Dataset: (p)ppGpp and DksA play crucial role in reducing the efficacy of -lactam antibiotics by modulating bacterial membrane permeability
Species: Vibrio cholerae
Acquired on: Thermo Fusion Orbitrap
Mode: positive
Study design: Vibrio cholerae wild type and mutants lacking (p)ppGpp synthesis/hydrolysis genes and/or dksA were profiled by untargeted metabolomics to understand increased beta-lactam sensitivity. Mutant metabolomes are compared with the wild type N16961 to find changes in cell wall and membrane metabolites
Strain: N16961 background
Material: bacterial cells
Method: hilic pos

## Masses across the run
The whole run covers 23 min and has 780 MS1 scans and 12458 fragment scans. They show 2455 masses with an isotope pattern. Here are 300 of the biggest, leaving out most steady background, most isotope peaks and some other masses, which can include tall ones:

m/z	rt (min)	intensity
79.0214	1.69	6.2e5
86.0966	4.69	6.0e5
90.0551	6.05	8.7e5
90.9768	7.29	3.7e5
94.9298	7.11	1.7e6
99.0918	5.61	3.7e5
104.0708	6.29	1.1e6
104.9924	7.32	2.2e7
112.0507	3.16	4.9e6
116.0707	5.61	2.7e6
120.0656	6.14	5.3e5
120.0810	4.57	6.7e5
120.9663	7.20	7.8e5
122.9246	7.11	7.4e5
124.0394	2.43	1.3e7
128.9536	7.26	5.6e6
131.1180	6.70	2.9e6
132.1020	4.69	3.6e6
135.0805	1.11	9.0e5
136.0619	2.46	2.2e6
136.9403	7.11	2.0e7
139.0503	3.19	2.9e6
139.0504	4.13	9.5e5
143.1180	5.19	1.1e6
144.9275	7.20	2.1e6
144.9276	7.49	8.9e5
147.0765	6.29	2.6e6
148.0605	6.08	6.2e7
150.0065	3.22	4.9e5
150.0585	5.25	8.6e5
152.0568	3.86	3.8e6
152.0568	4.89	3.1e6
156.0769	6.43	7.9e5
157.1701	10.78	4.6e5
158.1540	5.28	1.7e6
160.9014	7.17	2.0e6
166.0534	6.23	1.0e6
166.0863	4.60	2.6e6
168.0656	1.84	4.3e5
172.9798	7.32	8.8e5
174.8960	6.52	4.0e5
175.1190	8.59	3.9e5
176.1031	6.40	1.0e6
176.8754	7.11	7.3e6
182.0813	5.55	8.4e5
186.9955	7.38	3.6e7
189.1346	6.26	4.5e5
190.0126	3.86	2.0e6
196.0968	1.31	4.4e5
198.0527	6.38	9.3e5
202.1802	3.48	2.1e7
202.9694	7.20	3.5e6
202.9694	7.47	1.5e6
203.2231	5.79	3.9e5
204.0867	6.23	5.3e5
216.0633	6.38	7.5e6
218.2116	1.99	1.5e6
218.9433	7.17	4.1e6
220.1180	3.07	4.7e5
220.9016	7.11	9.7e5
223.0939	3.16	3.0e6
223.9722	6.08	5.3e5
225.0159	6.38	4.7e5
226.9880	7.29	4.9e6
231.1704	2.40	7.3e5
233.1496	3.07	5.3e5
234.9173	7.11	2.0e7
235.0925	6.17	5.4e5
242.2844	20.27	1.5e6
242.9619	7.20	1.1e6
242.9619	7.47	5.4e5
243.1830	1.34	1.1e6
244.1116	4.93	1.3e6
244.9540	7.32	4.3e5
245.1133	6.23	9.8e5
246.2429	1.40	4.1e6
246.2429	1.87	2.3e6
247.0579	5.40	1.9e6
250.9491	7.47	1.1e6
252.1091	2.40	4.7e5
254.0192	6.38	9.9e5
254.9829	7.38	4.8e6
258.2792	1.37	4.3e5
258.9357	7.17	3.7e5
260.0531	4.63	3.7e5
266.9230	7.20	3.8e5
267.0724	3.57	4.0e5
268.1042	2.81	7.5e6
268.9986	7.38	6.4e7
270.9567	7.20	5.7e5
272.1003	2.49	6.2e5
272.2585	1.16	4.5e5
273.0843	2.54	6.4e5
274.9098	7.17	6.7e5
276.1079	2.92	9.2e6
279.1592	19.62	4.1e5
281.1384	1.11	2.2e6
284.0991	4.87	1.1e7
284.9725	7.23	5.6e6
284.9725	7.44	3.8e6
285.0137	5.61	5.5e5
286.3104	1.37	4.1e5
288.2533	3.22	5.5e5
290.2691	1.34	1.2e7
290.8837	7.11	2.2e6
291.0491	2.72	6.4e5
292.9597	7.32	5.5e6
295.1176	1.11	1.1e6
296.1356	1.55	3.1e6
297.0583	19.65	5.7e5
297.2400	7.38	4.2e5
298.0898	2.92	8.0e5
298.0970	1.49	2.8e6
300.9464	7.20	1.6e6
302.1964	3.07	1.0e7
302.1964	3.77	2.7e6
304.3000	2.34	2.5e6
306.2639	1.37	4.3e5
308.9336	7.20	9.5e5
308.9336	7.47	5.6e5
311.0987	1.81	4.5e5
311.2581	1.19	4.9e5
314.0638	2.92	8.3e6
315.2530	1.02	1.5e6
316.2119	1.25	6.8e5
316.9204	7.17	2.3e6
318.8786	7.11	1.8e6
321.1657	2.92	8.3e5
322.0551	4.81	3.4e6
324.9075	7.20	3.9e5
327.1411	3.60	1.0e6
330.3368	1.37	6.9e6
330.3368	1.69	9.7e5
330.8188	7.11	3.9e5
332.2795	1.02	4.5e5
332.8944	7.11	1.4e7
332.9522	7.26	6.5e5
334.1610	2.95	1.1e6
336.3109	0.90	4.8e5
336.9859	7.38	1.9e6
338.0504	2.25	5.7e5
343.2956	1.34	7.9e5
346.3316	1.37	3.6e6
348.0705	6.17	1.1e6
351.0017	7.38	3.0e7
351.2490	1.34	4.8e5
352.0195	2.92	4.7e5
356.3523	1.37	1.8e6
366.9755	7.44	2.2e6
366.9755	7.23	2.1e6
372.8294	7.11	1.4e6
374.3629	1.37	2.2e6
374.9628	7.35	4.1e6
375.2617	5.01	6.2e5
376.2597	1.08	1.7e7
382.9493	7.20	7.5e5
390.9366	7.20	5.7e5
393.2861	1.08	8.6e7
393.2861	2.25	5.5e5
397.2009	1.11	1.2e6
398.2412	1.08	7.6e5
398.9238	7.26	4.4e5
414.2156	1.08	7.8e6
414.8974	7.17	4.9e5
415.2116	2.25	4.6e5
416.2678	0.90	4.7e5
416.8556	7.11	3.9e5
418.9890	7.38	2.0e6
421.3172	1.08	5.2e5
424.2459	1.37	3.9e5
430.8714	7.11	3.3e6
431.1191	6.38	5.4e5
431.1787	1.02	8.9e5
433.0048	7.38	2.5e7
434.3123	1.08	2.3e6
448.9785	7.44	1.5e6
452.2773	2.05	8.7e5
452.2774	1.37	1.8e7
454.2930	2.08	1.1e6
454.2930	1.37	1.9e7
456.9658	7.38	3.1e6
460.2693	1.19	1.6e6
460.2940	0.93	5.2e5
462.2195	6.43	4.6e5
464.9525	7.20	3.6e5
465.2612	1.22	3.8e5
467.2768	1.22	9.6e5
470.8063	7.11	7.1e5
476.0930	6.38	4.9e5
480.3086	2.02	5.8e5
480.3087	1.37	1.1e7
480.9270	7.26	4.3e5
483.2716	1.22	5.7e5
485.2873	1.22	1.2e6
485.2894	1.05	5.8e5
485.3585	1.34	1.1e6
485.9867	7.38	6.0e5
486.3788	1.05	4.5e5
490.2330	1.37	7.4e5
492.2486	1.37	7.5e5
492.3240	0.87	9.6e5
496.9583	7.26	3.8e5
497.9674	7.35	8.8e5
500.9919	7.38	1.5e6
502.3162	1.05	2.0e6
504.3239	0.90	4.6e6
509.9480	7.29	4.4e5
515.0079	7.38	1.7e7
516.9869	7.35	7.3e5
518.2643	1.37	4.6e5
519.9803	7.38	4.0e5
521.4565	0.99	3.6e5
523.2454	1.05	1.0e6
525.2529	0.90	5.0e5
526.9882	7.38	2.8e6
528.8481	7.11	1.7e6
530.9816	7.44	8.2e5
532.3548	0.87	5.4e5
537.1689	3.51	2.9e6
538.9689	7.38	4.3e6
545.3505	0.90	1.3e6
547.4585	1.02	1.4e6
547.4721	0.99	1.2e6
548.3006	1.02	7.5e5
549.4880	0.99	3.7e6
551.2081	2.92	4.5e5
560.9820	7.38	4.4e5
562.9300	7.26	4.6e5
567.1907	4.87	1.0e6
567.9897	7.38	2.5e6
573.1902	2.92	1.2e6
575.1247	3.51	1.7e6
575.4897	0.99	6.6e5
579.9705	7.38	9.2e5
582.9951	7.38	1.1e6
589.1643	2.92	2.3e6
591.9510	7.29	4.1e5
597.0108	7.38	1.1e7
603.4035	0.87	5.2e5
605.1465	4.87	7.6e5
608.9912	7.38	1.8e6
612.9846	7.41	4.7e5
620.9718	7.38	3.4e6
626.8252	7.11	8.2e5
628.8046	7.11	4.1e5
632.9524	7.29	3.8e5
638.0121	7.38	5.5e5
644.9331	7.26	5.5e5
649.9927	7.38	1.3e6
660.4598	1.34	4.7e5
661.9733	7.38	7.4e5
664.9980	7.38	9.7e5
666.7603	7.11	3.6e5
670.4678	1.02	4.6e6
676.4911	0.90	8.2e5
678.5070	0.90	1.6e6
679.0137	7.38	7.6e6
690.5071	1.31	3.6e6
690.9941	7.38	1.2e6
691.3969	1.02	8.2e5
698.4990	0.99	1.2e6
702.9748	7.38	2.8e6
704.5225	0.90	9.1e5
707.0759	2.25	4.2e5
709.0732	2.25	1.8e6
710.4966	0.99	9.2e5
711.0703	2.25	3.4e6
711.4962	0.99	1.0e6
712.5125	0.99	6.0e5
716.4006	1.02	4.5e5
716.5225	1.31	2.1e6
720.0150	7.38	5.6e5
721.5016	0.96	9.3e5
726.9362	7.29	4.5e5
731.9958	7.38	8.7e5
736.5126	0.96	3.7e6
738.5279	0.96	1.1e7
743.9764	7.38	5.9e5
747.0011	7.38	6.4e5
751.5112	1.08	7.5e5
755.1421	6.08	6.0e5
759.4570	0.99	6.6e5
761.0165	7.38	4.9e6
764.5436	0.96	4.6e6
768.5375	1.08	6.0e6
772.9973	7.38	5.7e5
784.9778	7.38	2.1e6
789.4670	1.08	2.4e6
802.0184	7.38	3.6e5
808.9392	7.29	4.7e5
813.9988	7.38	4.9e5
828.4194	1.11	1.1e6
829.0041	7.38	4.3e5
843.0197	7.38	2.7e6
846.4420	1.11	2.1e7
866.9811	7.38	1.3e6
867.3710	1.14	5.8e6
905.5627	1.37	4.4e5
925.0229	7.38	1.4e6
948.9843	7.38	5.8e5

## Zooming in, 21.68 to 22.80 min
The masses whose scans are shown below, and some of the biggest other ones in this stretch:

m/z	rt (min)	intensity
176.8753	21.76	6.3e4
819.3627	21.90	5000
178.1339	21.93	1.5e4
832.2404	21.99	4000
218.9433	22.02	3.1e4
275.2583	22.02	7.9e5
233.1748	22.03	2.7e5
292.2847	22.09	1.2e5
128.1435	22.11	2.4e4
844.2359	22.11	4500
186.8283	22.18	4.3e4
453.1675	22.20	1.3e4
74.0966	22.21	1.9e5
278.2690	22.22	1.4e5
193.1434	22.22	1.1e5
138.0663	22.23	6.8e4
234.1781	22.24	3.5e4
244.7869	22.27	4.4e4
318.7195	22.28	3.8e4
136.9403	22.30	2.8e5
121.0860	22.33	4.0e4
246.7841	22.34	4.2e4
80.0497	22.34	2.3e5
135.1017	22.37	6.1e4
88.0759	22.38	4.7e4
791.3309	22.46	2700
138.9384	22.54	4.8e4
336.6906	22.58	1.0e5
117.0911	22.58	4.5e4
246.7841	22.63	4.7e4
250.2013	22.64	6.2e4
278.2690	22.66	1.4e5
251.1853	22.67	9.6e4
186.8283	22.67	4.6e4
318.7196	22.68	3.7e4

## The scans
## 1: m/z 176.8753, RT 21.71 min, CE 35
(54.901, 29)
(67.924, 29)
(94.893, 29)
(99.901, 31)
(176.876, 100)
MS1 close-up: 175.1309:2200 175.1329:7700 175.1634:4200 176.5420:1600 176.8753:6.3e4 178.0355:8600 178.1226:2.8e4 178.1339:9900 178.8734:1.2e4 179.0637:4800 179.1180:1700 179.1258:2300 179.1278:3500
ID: Likely inorganic or metal-containing ion.

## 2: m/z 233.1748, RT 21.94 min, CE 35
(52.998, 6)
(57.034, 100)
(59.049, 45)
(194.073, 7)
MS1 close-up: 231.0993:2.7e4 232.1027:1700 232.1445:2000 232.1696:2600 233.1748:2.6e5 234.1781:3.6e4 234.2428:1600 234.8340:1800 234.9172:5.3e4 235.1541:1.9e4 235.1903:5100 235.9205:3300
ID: Ion formula C12H25O4+; adduct and structure open.
Assigned peaks: 57.034 = C3H5O+; 59.049 = C3H7O+

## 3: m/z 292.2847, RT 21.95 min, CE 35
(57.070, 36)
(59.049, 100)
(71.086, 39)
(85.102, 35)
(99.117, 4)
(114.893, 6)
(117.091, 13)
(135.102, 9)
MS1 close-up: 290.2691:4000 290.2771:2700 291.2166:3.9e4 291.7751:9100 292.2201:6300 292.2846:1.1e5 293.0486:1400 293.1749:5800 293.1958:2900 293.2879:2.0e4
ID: Ion C16H38NO3+, likely [M+NH4]+ of C16H34O3; structure open.
Assigned peaks: 57.070 = C4H9+; 59.049 = C3H7O+; 71.086 = C5H11+; 85.102 = C6H13+; 99.117 = C7H15+; 117.091 = C6H13O2+; 135.102 = C6H15O3+

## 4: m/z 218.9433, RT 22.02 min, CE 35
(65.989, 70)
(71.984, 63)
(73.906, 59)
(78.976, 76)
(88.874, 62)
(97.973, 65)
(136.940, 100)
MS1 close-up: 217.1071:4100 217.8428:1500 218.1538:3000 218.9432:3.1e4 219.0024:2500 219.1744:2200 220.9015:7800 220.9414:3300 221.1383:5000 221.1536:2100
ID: Likely inorganic or metal-containing ion.

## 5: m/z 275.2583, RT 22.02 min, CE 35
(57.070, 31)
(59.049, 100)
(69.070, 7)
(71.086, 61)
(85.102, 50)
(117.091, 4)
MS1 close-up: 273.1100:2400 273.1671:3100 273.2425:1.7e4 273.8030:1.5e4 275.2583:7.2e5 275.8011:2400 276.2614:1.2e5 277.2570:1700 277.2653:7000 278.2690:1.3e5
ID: Ion C16H35O3+, likely [M+H]+ of C16H34O3; structure open.
Structure candidates for C16H34O3 [M+H]+, most likely first: 1-(1-decoxypropan-2-yloxy)propan-2-ol, CCCCCCCCCCOCC(C)OCC(C)O, p=0.11; CC(C)CCCC(C)CCOCC(C)OCC(C)O (in silico), p=0.08; none of these, p=0.81
Assigned peaks: 57.070 = C4H9+; 59.049 = C3H7O+; 69.070 = C5H9+; 71.086 = C5H11+; 85.102 = C6H13+; 117.091 = C6H13O2+

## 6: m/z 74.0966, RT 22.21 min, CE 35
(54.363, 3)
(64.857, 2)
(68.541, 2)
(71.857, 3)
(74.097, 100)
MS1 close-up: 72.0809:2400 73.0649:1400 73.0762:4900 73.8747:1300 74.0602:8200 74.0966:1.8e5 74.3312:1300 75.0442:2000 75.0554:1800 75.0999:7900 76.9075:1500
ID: Ion formula C4H12N+; adduct and structure open. A better scan would help confirm this.

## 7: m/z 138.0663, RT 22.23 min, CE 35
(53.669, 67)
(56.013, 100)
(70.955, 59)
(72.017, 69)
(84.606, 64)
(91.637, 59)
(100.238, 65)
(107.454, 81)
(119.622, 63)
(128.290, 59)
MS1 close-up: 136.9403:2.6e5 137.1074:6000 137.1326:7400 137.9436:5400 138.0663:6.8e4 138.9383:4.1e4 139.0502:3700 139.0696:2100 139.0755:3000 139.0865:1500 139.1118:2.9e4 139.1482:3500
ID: Ion formula C6H8N3O+; adduct and structure open. Much of the strong signal is not assigned to this ion.

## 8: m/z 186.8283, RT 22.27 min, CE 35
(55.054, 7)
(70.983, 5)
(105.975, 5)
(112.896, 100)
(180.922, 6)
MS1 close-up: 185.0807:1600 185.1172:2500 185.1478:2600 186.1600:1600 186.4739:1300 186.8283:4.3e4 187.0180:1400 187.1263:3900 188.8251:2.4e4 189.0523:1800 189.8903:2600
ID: Likely inorganic or metal-containing ion.

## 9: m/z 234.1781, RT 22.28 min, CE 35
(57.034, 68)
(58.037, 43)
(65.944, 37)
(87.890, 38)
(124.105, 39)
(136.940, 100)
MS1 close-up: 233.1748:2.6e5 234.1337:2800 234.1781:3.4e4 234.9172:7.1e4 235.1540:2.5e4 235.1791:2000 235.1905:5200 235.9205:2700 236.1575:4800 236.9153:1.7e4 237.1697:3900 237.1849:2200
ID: Ion formula C12H25O4+; adduct and structure open. The selected precursor is its M+1 isotope peak. The spectrum may be mixed.

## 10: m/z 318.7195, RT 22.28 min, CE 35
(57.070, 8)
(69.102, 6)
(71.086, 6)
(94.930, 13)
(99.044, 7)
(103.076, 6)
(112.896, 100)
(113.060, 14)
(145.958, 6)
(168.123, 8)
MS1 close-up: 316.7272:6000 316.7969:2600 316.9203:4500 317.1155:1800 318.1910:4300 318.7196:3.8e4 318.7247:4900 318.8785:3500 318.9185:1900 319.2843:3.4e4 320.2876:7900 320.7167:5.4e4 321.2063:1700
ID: Likely inorganic or metal-containing ion. The spectrum may be mixed.

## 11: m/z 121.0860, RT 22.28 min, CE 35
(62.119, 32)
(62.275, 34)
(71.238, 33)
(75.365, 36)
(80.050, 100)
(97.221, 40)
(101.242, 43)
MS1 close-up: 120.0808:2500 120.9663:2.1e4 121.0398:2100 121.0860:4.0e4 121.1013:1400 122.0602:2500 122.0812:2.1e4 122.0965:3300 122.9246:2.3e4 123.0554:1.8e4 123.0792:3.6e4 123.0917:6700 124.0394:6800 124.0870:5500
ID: Ion formula probably C5H13O3+. A better scan would help confirm this. Much of the strong signal is not assigned to this ion.

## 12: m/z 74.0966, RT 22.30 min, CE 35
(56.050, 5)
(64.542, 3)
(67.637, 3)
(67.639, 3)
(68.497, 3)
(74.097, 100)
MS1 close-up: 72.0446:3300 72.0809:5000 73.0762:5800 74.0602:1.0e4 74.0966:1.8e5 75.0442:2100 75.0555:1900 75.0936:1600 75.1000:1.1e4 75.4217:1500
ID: Ion formula probably C4H12N+. A better scan would help confirm this.

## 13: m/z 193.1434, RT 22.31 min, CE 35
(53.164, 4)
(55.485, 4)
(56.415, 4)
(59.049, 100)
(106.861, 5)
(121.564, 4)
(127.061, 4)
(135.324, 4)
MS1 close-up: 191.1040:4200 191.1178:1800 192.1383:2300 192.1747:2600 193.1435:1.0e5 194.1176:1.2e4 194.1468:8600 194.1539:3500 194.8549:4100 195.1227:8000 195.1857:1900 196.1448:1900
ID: Ion C9H21O4+, likely [M+H]+ of C9H20O4; structure open.
Assigned peaks: 59.049 = C3H7O+

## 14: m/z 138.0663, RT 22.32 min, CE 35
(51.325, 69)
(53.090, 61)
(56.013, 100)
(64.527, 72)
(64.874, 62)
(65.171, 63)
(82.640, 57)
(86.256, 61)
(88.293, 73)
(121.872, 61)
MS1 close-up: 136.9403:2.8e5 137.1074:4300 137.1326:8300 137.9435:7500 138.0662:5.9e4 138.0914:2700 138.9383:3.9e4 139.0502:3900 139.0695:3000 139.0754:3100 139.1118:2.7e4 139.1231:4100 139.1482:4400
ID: Ion formula C6H8N3O+; adduct and structure open. A better scan would help confirm this. Much of the strong signal is not assigned to this ion.

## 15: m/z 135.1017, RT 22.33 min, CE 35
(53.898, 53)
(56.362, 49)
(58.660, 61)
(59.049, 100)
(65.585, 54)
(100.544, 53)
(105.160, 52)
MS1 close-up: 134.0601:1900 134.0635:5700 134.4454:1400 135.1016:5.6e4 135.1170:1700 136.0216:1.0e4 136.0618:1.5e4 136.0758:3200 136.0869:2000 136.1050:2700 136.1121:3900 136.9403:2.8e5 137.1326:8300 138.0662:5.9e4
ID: Ion formula C6H15O3+; adduct and structure open. A better scan would help confirm this. Much of the strong signal is not assigned to this ion.

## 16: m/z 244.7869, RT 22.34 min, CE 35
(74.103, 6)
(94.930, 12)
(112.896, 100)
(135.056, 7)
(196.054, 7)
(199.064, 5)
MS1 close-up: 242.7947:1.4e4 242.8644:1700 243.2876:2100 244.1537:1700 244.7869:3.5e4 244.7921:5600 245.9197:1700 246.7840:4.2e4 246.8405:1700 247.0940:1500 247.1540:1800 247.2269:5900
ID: Likely inorganic or metal-containing ion. A better scan would help confirm this.

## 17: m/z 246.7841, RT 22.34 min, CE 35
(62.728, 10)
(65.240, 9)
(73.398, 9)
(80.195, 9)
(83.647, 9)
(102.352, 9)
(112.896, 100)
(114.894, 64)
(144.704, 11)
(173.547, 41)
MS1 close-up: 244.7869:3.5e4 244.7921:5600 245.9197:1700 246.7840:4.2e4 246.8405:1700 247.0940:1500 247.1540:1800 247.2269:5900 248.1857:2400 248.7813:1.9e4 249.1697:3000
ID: Likely inorganic or metal-containing ion. A better scan would help confirm this.

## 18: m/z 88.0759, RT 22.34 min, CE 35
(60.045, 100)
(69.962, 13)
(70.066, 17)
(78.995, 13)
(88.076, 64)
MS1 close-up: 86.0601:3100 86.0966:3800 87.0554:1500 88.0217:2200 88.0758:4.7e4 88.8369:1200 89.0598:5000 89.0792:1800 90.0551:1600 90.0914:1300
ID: Ion C4H10NO+, likely [M+H]+ of C4H9NO; structure open.
Assigned peaks: 60.045 = C2H6NO+ (loss of C2H4); 70.066 = C4H8N+ (loss of H2O); 88.076 = C4H10NO+ (precursor)

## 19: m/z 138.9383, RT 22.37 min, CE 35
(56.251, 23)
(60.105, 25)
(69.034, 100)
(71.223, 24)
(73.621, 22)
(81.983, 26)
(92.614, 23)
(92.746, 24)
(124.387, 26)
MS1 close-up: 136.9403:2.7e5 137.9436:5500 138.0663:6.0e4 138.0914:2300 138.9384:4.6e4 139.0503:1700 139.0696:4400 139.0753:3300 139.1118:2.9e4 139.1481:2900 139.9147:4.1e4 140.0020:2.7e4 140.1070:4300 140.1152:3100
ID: Ion formula probably C4HClNaS+. A better scan would help confirm this. Much of the strong signal is not assigned to this ion.

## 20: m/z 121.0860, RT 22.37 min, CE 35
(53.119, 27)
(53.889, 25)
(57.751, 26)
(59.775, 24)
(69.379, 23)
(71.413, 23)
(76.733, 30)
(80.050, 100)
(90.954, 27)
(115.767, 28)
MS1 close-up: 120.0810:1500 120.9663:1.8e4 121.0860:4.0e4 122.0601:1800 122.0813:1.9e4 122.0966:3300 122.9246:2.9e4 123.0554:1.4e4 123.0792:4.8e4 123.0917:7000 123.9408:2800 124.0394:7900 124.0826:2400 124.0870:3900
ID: Ion formula probably C5H13O3+. A better scan would help confirm this. Much of the strong signal is not assigned to this ion.

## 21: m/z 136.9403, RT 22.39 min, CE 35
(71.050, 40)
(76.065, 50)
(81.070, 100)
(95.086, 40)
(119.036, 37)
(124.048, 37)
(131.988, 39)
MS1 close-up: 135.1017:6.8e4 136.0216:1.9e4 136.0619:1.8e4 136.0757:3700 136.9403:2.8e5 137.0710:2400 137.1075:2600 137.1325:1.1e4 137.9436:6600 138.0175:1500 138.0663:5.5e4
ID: Likely inorganic or metal-containing ion. A better scan would help confirm this.

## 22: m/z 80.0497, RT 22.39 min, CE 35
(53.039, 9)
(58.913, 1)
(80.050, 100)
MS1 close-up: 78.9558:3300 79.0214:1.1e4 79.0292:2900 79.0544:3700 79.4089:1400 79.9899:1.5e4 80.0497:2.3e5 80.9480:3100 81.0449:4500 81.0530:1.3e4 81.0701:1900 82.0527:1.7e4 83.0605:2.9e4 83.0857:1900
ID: Ion formula C5H6N+; adduct and structure open. A better scan would help confirm this.
Assigned peaks: 53.039 = C4H5+ (loss of HCN); 80.050 = C5H6N+ (precursor)

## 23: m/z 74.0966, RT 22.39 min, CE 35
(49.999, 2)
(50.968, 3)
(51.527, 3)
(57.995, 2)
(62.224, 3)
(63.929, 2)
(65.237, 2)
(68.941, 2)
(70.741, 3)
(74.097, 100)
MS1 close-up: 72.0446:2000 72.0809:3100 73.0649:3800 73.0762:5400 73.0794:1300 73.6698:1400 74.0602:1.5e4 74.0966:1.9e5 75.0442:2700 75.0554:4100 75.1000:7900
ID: Ion formula probably C4H12N+.

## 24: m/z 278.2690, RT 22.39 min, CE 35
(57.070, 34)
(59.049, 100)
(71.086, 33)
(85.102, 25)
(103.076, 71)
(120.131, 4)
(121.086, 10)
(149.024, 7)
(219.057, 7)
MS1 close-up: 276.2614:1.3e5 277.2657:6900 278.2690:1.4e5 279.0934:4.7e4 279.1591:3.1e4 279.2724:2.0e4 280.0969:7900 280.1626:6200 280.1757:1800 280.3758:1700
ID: Tentatively 1-[2-(2-methoxyethoxy)ethoxy]decane, CCCCCCCCCCOCCOCCOC or a related isomer (C15H32O3, [M+NH4]+).
Assigned peaks: 57.070 = C4H9+; 59.049 = C3H7O+; 71.086 = C5H11+; 85.102 = C6H13+; 103.076 = C5H11O2+; 121.086 = C5H13O3+

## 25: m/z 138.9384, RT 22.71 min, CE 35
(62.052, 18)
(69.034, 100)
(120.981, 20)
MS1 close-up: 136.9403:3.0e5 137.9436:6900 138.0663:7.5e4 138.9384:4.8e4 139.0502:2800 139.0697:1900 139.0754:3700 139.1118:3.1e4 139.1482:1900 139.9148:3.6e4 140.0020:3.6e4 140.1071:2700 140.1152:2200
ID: Ion formula probably C4HClNaS+. A better scan would help confirm this. Much of the strong signal is not assigned to this ion.

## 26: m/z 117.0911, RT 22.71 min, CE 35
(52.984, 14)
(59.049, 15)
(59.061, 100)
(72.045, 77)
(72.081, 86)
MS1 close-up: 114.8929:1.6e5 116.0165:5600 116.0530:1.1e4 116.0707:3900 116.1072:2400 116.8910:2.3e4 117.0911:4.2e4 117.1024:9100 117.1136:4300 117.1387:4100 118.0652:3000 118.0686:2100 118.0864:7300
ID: Ion formula C6H13O2+; adduct and structure open. Possibly formed in the source. Much of the strong signal is not assigned to this ion. The spectrum may be mixed.

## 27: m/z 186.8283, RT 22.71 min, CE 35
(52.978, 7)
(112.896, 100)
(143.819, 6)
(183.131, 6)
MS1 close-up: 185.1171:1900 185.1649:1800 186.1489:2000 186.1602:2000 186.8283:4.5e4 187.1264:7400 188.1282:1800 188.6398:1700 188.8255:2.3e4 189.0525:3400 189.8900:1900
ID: Likely inorganic or metal-containing ion.

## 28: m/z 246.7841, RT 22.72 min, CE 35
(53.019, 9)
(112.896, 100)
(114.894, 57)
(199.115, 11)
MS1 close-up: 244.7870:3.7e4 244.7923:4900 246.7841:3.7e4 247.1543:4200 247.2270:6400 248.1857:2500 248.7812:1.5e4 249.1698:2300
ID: Likely inorganic or metal-containing ion.

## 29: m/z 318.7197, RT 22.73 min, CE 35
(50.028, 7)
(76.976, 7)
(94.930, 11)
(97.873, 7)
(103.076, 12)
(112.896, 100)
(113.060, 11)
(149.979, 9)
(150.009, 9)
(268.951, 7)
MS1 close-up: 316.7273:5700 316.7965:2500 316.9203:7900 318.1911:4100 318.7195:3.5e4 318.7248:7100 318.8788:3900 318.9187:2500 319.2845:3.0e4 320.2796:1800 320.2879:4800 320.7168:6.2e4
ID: Likely inorganic or metal-containing ion. The spectrum may be mixed.

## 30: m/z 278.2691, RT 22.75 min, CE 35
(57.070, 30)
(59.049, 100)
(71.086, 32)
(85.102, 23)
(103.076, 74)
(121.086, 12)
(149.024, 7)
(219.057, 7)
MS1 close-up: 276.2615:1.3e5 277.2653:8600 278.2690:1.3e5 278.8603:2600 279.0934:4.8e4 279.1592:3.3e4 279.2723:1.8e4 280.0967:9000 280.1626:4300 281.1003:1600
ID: Tentatively 1-[2-(2-methoxyethoxy)ethoxy]decane, CCCCCCCCCCOCCOCCOC or a related isomer (C15H32O3, [M+NH4]+).
Assigned peaks: 57.070 = C4H9+; 59.049 = C3H7O+; 71.086 = C5H11+; 85.102 = C6H13+; 103.076 = C5H11O2+; 121.086 = C5H13O3+

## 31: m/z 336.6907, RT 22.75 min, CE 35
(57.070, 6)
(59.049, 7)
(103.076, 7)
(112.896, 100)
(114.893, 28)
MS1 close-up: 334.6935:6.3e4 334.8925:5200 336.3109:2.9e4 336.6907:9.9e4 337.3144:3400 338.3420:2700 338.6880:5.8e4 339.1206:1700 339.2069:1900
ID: Likely inorganic or metal-containing ion.

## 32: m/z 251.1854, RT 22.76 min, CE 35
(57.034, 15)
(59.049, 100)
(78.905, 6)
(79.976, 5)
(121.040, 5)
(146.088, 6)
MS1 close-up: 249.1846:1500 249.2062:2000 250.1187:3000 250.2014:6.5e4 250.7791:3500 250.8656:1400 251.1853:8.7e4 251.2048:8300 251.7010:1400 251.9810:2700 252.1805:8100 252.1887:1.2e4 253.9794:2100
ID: Tentatively Tetrapropylene glycol, CC(O)COC(C)COC(C)COC(C)CO (C12H26O5, [M+H]+).
Structure candidates for C12H26O5 [M+H]+, most likely first: Tetrapropylene glycol, CC(O)COC(C)COC(C)COC(C)CO, p=0.51; CC(O)COC(C)COCC(C)OCC(C)O, p=0.06; 1-[2-[2-(2-hydroxypropoxy)propoxy]propoxy]propan-2-ol, CC(O)COCC(C)OCC(C)OCC(C)O, p=0.05; CC(O)COCC(C)OC(C)COCC(C)O, p=0.05; 3-[3-[3-(3-hydroxypropoxy)propoxy]propoxy]propan-1-ol, OCCCOCCCOCCCOCCCO, p=0.05; none of these, p=0.28
Assigned peaks: 57.034 = C3H5O+; 59.049 = C3H7O+

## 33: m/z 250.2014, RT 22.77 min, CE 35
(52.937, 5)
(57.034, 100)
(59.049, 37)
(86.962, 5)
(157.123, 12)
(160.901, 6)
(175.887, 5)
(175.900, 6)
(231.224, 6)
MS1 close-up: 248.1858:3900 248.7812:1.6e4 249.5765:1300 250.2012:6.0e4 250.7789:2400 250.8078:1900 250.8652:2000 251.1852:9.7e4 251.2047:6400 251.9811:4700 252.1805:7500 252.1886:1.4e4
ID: Ion formula probably C12H28NO4+.
Structure candidates for C12H24O4 [M+NH4]+, most likely first: C=CCOCC(C)OCC(C)OCC(C)O, p=0.31; 2-[2-(2-prop-2-enoxypropoxy)propoxy]propan-1-ol, C=CCOC(C)COC(C)COC(C)CO, p=0.05; none of these, p=0.64
Assigned peaks: 57.034 = C3H5O+; 59.049 = C3H7O+; 157.123 = C9H17O2+

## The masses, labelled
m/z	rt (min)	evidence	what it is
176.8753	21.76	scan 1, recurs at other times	probably an inorganic or metal-containing ion (perhaps background, or a peak's tail)
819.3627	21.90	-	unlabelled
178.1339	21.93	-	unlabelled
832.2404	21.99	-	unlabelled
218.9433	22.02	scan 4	probably an inorganic or metal-containing ion
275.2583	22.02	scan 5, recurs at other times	probably C16H34O3 [M+H]+ (perhaps background, or a peak's tail)
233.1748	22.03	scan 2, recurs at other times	C12H25O4+ (perhaps background, or a peak's tail)
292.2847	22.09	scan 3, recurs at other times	probably C16H34O3 [M+NH4]+ (perhaps background, or a peak's tail)
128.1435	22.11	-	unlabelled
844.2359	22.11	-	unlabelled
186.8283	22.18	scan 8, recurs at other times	probably an inorganic or metal-containing ion (perhaps background, or a peak's tail)
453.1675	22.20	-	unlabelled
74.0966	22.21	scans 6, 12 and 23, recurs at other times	probably C4H12N+ (perhaps background, or a peak's tail)
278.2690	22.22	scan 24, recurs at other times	tentatively 1-[2-(2-methoxyethoxy)ethoxy]decane or an isomer, C15H32O3 [M+NH4]+, usually a lab contaminant (perhaps background, or a peak's tail)
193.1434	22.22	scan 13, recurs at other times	probably C9H20O4 [M+H]+ (perhaps background, or a peak's tail)
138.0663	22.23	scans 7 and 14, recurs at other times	probably C6H8N3O+ (the spectrum may be mixed) (perhaps background, or a peak's tail)
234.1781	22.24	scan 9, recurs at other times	perhaps an isotope peak of C12H25O4+ (perhaps background, or a peak's tail)
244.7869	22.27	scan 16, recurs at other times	probably an inorganic or metal-containing ion (perhaps background, or a peak's tail)
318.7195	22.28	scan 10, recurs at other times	probably an inorganic or metal-containing ion (perhaps background, or a peak's tail)
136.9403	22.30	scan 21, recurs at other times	probably an inorganic or metal-containing ion (perhaps background, or a peak's tail)
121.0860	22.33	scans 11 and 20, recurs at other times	tentatively C5H13O3+ (the spectrum may be mixed) (perhaps background, or a peak's tail)
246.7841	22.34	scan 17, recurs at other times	probably an inorganic or metal-containing ion (perhaps background, or a peak's tail)
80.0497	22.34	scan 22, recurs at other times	probably C5H6N+ (perhaps background, or a peak's tail)
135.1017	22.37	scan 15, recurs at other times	probably C6H15O3+ (the spectrum may be mixed) (perhaps background, or a peak's tail)
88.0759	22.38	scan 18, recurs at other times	probably C4H9NO [M+H]+ (perhaps background, or a peak's tail)
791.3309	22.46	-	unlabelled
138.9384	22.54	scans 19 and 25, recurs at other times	tentatively C4HClNaS+ (the spectrum may be mixed) (perhaps background, or a peak's tail)
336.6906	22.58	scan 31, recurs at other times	probably an inorganic or metal-containing ion (perhaps background, or a peak's tail)
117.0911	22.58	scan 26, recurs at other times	probably C6H13O2+ (the spectrum may be mixed) (perhaps background, or a peak's tail)
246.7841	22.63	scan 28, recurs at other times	probably an inorganic or metal-containing ion (perhaps background, or a peak's tail)
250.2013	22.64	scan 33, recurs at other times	tentatively C12H28NO4+ (perhaps background, or a peak's tail)
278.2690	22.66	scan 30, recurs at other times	tentatively 1-[2-(2-methoxyethoxy)ethoxy]decane or an isomer, C15H32O3 [M+NH4]+, usually a lab contaminant (perhaps background, or a peak's tail)
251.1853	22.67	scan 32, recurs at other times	tentatively Tetrapropylene glycol, C12H26O5 [M+H]+, usually a lab contaminant (perhaps background, or a peak's tail)
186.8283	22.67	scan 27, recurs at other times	probably an inorganic or metal-containing ion (perhaps background, or a peak's tail)
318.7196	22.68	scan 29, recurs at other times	probably an inorganic or metal-containing ion (perhaps background, or a peak's tail)